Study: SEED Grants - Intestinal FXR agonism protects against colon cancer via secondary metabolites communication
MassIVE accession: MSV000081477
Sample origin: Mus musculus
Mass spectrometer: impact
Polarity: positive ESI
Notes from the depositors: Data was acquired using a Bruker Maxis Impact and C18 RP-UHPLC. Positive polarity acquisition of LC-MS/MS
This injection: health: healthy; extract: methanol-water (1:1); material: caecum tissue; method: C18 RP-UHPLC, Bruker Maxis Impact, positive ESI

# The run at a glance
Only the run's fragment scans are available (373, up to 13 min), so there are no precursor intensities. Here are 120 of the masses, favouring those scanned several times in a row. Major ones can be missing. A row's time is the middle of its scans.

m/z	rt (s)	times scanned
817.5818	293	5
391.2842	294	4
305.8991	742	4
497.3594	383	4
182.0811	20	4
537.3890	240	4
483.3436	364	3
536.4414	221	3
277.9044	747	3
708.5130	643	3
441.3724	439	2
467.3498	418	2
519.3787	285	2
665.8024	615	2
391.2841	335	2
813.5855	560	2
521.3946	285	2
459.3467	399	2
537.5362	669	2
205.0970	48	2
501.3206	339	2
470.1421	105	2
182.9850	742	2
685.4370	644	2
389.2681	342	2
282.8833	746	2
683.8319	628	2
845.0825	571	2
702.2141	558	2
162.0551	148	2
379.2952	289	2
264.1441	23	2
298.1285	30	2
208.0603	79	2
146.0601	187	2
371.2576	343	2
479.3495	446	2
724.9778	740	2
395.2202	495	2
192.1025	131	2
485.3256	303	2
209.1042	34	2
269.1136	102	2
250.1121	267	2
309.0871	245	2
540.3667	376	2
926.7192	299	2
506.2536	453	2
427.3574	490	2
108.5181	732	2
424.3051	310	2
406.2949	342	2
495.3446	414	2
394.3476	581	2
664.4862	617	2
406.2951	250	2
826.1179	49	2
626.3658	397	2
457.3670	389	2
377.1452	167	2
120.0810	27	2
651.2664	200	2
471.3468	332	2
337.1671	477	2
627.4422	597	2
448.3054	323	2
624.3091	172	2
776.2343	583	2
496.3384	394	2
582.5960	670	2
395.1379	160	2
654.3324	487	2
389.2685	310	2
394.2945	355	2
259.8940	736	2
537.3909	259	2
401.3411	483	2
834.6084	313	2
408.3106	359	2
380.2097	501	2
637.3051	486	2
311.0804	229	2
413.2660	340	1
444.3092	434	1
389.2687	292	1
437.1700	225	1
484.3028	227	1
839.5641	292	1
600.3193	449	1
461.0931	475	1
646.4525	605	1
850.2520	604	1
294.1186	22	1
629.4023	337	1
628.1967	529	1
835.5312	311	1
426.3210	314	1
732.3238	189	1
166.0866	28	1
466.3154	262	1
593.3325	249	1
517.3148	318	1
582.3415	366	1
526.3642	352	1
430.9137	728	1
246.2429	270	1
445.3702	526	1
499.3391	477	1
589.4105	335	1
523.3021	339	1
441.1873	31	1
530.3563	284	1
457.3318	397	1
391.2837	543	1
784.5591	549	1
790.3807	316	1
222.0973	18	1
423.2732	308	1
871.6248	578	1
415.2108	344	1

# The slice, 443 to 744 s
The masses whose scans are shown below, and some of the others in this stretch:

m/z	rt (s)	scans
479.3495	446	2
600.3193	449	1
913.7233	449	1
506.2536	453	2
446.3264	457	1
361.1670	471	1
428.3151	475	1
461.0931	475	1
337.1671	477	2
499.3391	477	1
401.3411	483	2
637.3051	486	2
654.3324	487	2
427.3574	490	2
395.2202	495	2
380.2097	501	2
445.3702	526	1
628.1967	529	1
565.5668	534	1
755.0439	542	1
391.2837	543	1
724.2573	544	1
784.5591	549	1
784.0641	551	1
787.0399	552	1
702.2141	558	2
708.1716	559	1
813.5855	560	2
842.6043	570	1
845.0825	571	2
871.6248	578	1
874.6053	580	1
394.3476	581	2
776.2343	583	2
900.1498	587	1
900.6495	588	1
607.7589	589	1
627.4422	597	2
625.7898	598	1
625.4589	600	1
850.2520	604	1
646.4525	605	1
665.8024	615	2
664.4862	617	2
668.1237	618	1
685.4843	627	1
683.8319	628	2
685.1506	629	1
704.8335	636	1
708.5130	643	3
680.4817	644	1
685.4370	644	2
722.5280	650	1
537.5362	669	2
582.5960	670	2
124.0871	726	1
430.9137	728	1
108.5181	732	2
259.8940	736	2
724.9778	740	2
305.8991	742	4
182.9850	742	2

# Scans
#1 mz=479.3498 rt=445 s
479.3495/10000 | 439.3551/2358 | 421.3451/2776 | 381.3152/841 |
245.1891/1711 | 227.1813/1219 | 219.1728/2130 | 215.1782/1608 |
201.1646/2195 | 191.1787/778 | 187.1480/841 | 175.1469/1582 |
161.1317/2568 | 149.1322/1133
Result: Tentative composition C30H48NaO3+. This scan alone may not settle the call.
Fragment ions:
149.1322 C11H17+
161.1317 C12H17+
187.1480 C14H19+
191.1787 C14H23+
201.1646 C15H21+
219.1728 C13H24NaO+
245.1891 C17H25O+
381.3152 C27H41O+ (C3H7NaO2 lost)
479.3495 C30H48NaO3+ (precursor)

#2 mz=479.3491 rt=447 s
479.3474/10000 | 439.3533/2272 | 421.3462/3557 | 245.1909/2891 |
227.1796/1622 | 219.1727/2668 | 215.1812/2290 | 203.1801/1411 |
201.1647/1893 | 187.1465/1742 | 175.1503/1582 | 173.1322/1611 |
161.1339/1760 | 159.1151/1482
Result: Tentative composition C30H48NaO3+. This scan alone may not settle the call.
Fragment ions:
173.1322 C13H17+
201.1647 C15H21+
203.1801 C15H23+
219.1727 C13H24NaO+
227.1796 C17H23+
245.1909 C17H25O+
421.3462 C30H45O+
479.3474 C30H48NaO3+ (precursor)

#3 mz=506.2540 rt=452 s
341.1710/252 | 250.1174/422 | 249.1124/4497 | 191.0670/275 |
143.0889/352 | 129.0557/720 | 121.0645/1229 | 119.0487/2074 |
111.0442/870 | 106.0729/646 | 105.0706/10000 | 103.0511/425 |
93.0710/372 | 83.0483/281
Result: Tentatively Cc1ccc(C2OCC(C3OC(c4ccc(C)cc4)OC4COC(c5ccc(C)cc5)OC43)O2)cc1 or a related isomer (C30H32O6, [M+NH4]+).
Structure candidates for C30H32O6 [M+NH4]+, most likely first:
Cc1ccc(C2OCC(C3OC(c4ccc(C)cc4)OC4COC(c5ccc(C)cc5)OC43)O2)cc1 (0.19)
not listed (0.81)
Fragment ions:
105.0706 C8H9+
111.0442 C6H7O2+
119.0487 C8H7O+
121.0645 C8H9O+
249.1124 C14H17O4+

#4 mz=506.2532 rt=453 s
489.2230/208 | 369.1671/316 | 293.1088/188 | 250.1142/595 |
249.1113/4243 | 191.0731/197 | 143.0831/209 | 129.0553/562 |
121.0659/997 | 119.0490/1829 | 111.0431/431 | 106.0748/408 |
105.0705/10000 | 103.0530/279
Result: Low-mass fragments fit 129.0553 C6H9O3+, 105.0705 C8H9+. No confident formula. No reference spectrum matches.

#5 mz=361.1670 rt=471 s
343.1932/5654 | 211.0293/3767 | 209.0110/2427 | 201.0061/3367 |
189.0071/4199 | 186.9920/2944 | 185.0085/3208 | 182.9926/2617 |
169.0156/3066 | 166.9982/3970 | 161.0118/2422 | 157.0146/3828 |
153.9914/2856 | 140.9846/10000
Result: Reads as metal adduct ion.

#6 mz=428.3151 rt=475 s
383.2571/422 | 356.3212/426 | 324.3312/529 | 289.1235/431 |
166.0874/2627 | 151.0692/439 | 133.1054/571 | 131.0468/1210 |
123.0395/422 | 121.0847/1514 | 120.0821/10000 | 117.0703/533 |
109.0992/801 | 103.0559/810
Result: The ion is C27H42NO3+. This scan alone may not settle the call.

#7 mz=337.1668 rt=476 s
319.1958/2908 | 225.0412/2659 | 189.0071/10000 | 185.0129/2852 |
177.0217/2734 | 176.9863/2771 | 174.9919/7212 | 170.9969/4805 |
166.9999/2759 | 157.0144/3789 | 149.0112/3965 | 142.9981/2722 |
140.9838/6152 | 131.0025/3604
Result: Reads as metal adduct ion.

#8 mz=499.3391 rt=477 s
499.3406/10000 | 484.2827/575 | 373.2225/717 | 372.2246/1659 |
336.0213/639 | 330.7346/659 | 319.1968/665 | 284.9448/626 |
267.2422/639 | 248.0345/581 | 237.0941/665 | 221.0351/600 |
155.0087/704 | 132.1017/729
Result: Tentative composition C24H52O8P+. This scan alone may not settle the call.

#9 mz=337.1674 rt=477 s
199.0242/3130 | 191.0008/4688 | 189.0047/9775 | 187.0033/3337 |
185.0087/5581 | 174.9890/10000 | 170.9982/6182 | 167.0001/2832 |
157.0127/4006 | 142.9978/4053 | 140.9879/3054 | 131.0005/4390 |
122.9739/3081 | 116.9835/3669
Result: Reads as metal adduct ion.

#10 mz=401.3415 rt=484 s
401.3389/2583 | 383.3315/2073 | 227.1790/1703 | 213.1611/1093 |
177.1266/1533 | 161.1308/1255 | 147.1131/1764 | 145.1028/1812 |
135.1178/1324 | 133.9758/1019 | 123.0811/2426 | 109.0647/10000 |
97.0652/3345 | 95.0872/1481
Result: The ion is C27H45O2+. Class: Steroids and steroid derivatives.
Structure candidates, most likely first:
3-oxocholest-4-en-26-ol, CC(CO)CCCC(C)C1CCC2C3CCC4=CC(=O)CCC4(C)C3CCC12C as [M+H]+ (0.05)
7-alpha-hydroxy-4-cholesten-3-one, CC(C)CCCC(C)C1CCC2C3C(O)CC4=CC(=O)CCC4(C)C3CCC12C as [M+H]+ (0.05)
CC(C)CCCC(C)C1(O)CCC2C3CCC4=CC(=O)CCC4(C)C3CCC21C as [M+H]+ (0.04)
cholest-5-ene-3beta,7alpha,26-triol, CC(CO)CCCC(C)C1CCC2C3C(O)C=C4CC(O)CCC4(C)C3CCC12C as [M+H-H2O]+ (0.03)
not listed (0.83)
Fragment ions:
97.0652 C6H9O+
109.0647 C7H9O+
123.0811 C8H11O+
135.1178 C10H15+
177.1266 C12H17O+
227.1790 C17H23+
383.3315 C27H43O+ (H2O lost)
401.3389 C27H45O2+ (precursor)

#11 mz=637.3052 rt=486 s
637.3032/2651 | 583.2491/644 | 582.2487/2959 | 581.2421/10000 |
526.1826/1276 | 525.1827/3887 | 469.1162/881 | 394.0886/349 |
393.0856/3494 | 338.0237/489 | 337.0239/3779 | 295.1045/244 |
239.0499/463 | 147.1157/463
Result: Tentative composition C33H51O8P2+.
Structure candidates for C33H50O8P2 [M+H]+, most likely first:
CC(C)(C)c1ccc(OP2(=O)OCC3(CO2)COP(=O)(Oc2ccc(C(C)(C)C)cc2C(C)(C)C)OC3)c(C(C)(C)C)c1 (0.47)
not listed (0.53)
Fragment ions:
337.0239 C11H15O8P2+
393.0856 C15H23O8P2+
469.1162 C21H27O8P2+
581.2421 C29H43O8P2+ (C4H8 lost)
582.2487 C29H44O8P2+•
637.3032 C33H51O8P2+ (precursor)

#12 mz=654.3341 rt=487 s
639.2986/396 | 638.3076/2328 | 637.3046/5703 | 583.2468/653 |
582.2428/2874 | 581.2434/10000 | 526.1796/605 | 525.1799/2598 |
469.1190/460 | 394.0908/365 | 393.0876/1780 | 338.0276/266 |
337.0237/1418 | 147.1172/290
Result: Tentative formulas, best first: C30H56NO10S2+, score 0.73. If C30H56NO10S2+: assigned product ions: 637.3046 C30H53O10S2+, 582.2428 C25H44NO10S2+, 581.2434 C26H45O10S2+, 526.1796 C21H36NO10S2+, 525.1799 C22H37O10S2+, 469.1190 C18H29O10S2+, 393.0876 C12H25O10S2+, 337.0237 C11H13O10S+. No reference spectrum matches.

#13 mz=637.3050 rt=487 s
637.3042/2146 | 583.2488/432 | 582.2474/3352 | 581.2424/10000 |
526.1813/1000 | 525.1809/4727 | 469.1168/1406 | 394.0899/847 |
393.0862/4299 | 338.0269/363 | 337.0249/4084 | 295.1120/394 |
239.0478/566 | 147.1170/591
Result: Tentative composition C33H51O8P2+.
Structure candidates for C33H50O8P2 [M+H]+, most likely first:
CC(C)(C)c1ccc(OP2(=O)OCC3(CO2)COP(=O)(Oc2ccc(C(C)(C)C)cc2C(C)(C)C)OC3)c(C(C)(C)C)c1 (0.47)
not listed (0.53)
Fragment ions:
147.1170 C11H15+
239.0478 C11H12O4P+
393.0862 C15H23O8P2+
469.1168 C21H27O8P2+
525.1809 C25H35O8P2+
581.2424 C29H43O8P2+ (C4H8 lost)
637.3042 C33H51O8P2+ (precursor)

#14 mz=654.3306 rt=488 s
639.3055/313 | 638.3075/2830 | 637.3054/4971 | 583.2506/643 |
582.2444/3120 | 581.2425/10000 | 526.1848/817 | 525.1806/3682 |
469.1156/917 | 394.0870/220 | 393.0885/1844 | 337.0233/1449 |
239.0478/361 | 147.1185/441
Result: Tentative composition C33H54NO8P2+. This spectrum alone may not be enough to confirm it.
Structure candidates for C33H50O8P2 [M+NH4]+, most likely first:
CC(C)(C)c1ccc(OP2(=O)OCC3(CO2)COP(=O)(Oc2ccc(C(C)(C)C)cc2C(C)(C)C)OC3)c(C(C)(C)C)c1 (0.30)
not listed (0.70)
Fragment ions:
337.0233 C11H15O8P2+
393.0885 C18H21NO5P2+•
469.1156 C21H27O8P2+
525.1806 C25H35O8P2+
581.2425 C29H43O8P2+ (C4H11N lost)
637.3054 C33H51O8P2+ (NH3 lost)

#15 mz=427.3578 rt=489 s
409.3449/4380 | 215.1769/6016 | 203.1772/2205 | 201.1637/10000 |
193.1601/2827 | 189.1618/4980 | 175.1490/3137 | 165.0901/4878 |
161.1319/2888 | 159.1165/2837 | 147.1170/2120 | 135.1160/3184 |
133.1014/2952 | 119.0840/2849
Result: Tentative composition C29H47O2+. This scan alone may not settle the call.
Structure candidates for C29H46O2 [M+H]+, most likely first:
Cholesta-3,5-dien-3-ol acetate, CC(=O)OC1=CC2=CCC3C(CCC4(C)C(C(C)CCCC(C)C)CCC34)C2(C)CC1 (0.28)
CC(C)=CCCC(C)=CCCC(C)CCCC1(C)CCc2c(C)c(O)c(C)c(C)c2O1 (0.08)
not listed (0.64)
Fragment ions:
133.1014 C10H13+
135.1160 C10H15+
147.1170 C11H15+
159.1165 C12H15+
161.1319 C12H17+
165.0901 C10H13O2+
175.1490 C13H19+
201.1637 C15H21+
409.3449 C29H45O+ (H2O lost)

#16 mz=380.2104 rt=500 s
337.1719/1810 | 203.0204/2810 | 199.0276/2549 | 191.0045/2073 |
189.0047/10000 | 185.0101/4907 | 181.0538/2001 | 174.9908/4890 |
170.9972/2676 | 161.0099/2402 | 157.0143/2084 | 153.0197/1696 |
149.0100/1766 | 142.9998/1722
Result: Reads as metal adduct ion.

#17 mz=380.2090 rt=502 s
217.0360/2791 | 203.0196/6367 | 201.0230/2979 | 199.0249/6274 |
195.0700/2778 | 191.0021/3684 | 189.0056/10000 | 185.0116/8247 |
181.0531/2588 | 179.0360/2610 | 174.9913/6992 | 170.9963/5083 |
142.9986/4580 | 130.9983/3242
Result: Reads as metal adduct ion.

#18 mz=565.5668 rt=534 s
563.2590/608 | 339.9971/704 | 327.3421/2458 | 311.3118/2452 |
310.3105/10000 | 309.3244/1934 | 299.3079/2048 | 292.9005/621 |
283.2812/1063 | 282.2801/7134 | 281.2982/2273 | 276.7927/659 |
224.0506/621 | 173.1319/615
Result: [M+H]+ of C36H72N2O2; probably N-[2-(hexadecanoylamino)ethyl]octadecanamide, CCCCCCCCCCCCCCCCCC(=O)NCCNC(=O)CCCCCCCCCCCCCCC or a near isomer. Class: Fatty Acyls. This scan alone may not settle the call.
Fragment ions:
173.1319 C13H17+
282.2801 C18H36NO+
310.3105 C20H40NO+

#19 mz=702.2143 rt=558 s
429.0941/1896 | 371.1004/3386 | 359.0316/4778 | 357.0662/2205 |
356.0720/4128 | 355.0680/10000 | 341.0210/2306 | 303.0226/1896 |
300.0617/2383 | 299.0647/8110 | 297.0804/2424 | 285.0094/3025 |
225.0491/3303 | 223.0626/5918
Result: Reads as siloxane background ion.

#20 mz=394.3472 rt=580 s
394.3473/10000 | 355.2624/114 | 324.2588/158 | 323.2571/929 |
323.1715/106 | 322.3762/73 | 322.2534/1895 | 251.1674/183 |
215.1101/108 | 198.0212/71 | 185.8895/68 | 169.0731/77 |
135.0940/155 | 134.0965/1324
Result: [M+H]+ of C28H43N; probably DODPA, CC(C)(C)CC(C)(C)c1ccc(Nc2ccc(C(C)(C)CC(C)(C)C)cc2)cc1 or a near isomer. Class: Benzene and substituted derivatives. This scan alone may not settle the call.
Structure candidates for C28H43N [M+H]+, most likely first:
DODPA, CC(C)(C)CC(C)(C)c1ccc(Nc2ccc(C(C)(C)CC(C)(C)C)cc2)cc1 (0.43)
CCCCCC(C)(C)c1ccc(Nc2ccc(C(C)(C)CCCCC)cc2)cc1 (0.09)
CCCC(C)C(C)(C)c1ccc(Nc2ccc(C(C)(C)C(C)CCC)cc2)cc1 (0.03)
not listed (0.45)
Fragment ions:
134.0965 C9H12N+
322.2534 C23H32N+ (C5H12 lost)
394.3473 C28H44N+ (precursor)

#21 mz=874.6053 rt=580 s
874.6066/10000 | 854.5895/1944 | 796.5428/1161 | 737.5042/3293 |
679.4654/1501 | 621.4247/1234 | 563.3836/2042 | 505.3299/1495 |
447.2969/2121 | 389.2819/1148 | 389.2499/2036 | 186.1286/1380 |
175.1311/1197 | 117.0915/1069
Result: Low-mass fragments fit 117.0915 C6H13O2+. No confident formula. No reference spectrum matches.

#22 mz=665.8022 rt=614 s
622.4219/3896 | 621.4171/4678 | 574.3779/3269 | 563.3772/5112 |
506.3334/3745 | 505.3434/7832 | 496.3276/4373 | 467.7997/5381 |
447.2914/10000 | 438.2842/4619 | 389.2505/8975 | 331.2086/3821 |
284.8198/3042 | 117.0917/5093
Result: Low-mass fragments fit 117.0917 C6H13O2+. No confident formula. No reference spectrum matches.

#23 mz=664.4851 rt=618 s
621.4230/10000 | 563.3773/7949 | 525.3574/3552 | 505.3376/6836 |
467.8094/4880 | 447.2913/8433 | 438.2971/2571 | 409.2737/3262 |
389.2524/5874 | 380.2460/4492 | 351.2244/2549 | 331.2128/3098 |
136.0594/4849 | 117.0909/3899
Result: Low-mass fragments fit 117.0909 C6H13O2+. No confident formula. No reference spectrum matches.

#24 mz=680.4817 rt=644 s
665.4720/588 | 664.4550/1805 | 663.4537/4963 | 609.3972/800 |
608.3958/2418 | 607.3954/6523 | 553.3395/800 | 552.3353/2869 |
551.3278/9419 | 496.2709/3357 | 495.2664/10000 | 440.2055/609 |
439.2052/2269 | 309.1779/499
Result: Likely Tris(2,4-di-tert-butylphenyl)phosphate, CC(C)(C)c1ccc(OP(=O)(Oc2ccc(C(C)(C)C)cc2C(C)(C)C)Oc2ccc(C(C)(C)C)cc2C(C)(C)C)c(C(C)(C)C)c1 (C42H63O4P, [M+NH4]+). Class: Organic phosphoric acids and derivatives.
Structure candidates for C42H63O4P [M+NH4]+, most likely first:
Tris(2,4-di-tert-butylphenyl)phosphate, CC(C)(C)c1ccc(OP(=O)(Oc2ccc(C(C)(C)C)cc2C(C)(C)C)Oc2ccc(C(C)(C)C)cc2C(C)(C)C)c(C(C)(C)C)c1 (0.80)
not listed (0.20)
Fragment ions:
439.2052 C26H32O4P+
495.2664 C30H40O4P+
551.3278 C34H48O4P+
552.3353 C34H49O4P+•
663.4537 C42H64O4P+ (NH3 lost)

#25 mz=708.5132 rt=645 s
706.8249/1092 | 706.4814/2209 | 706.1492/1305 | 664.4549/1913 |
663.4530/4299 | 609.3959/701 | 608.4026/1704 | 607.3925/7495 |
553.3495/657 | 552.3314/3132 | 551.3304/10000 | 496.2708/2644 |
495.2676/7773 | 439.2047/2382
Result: Tentative formulas, best first: C51H66NO+, score 0.11. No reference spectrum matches.

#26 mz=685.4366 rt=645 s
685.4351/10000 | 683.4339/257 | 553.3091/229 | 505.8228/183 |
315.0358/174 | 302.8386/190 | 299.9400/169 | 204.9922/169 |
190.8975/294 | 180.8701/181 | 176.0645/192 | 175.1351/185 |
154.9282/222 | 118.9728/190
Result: Comes out with scan 24, and together they fit one molecule, C42H63O4P, as [M+NH4]+ there and [M+Na]+ here. So this ion is probably C42H63NaO4P+.

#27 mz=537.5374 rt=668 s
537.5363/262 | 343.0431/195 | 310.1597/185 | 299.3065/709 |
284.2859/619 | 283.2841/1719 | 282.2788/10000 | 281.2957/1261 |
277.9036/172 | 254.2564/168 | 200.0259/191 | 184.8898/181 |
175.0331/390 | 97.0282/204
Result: Tentatively N-[2-(hexadecanoylamino)ethyl]hexadecanamide, CCCCCCCCCCCCCCCC(=O)NCCNC(=O)CCCCCCCCCCCCCCC or a related isomer (C34H68N2O2, [M+H]+). This scan alone may not settle the call.
Fragment ions:
281.2957 C18H37N2+
282.2788 C18H36NO+
299.3065 C18H39N2O+
537.5363 C34H69N2O2+ (precursor)

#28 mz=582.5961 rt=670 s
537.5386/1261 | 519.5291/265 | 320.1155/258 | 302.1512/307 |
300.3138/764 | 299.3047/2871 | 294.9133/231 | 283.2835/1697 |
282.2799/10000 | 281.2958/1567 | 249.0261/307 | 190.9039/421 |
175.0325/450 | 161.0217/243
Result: [M+NH4]+ of C36H72N2O2; probably N-[2-(hexadecanoylamino)ethyl]octadecanamide, CCCCCCCCCCCCCCCCCC(=O)NCCNC(=O)CCCCCCCCCCCCCCC or a near isomer.
Fragment ions:
281.2958 C18H37N2+
282.2799 C18H36NO+
299.3047 C18H39N2O+

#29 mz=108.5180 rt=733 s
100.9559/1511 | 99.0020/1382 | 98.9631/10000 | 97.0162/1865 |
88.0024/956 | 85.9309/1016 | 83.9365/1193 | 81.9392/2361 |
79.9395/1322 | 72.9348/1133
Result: Reads as inorganic or metal-containing ion. This scan alone may not settle the call.

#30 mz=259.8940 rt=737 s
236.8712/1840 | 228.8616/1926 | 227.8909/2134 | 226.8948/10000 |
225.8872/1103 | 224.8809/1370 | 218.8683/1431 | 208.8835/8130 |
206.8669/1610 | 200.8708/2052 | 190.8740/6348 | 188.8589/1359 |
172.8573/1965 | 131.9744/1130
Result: Reads as inorganic or metal-containing ion.

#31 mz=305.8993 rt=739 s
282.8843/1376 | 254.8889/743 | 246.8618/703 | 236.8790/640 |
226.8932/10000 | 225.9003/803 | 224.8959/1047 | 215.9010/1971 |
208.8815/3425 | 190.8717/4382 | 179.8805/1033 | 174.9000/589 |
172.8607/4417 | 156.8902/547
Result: Reads as inorganic or metal-containing ion.

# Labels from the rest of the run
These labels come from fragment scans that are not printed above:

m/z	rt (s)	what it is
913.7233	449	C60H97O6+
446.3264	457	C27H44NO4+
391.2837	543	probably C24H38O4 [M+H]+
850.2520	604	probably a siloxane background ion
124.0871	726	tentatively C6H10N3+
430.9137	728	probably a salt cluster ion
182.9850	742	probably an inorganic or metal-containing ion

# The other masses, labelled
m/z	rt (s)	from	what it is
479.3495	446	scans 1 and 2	tentatively C30H48NaO3+
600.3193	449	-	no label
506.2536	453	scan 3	tentatively Cc1ccc(C2OCC(C3OC(c4ccc(C)cc4)OC4COC(c5ccc(C)cc5)OC43)O2)cc1 or an isomer, C30H32O6 [M+NH4]+, usually a lab contaminant
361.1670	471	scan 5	probably a metal adduct ion
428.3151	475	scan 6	probably C27H42NO3+
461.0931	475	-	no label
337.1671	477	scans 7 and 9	probably a metal adduct ion
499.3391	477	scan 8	tentatively C24H52O8P+
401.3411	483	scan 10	C27H45O2+
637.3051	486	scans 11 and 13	tentatively C33H51O8P2+
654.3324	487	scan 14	tentatively C33H54NO8P2+
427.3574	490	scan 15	tentatively C29H47O2+
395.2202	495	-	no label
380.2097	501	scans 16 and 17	probably a metal adduct ion
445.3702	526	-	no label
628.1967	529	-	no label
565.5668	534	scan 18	likely N-[2-(hexadecanoylamino)ethyl]octadecanamide or an isomer, C36H72N2O2 [M+H]+, usually a lab contaminant
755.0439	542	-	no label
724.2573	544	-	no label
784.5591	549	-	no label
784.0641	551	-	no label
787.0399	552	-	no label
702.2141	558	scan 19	probably a siloxane background ion
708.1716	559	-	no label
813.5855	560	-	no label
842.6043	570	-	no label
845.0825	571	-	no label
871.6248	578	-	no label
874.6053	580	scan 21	no label
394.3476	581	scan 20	likely DODPA or an isomer, C28H43N [M+H]+, usually a lab contaminant
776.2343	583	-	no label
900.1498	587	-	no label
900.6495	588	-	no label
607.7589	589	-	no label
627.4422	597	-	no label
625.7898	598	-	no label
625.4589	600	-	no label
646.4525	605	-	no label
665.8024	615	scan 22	no label
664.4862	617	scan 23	no label
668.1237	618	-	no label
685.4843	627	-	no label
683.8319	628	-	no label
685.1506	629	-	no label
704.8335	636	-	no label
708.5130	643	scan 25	no label
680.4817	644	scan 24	likely Tris(2,4-di-tert-butylphenyl)phosphate, C42H63O4P [M+NH4]+, usually a lab contaminant
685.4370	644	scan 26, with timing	probably [M+Na]+ of the molecule that gives 680.4817 (likely Tris(2,4-di-tert-butylphenyl)phosphate), usually a lab contaminant
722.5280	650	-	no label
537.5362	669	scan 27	tentatively N-[2-(hexadecanoylamino)ethyl]hexadecanamide or an isomer, C34H68N2O2 [M+H]+, usually a lab contaminant
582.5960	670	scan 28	likely N-[2-(hexadecanoylamino)ethyl]octadecanamide or an isomer, C36H72N2O2 [M+NH4]+, usually a lab contaminant
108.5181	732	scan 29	probably an inorganic or metal-containing ion
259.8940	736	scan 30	probably an inorganic or metal-containing ion
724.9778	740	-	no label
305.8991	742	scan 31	probably an inorganic or metal-containing ion

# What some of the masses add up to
- At 644 s, 2 masses probably come from one molecule, likely Tris(2,4-di-tert-butylphenyl)phosphate (C42H63O4P), usually a lab contaminant: 680.4817 [M+NH4]+ and 685.4370 [M+Na]+.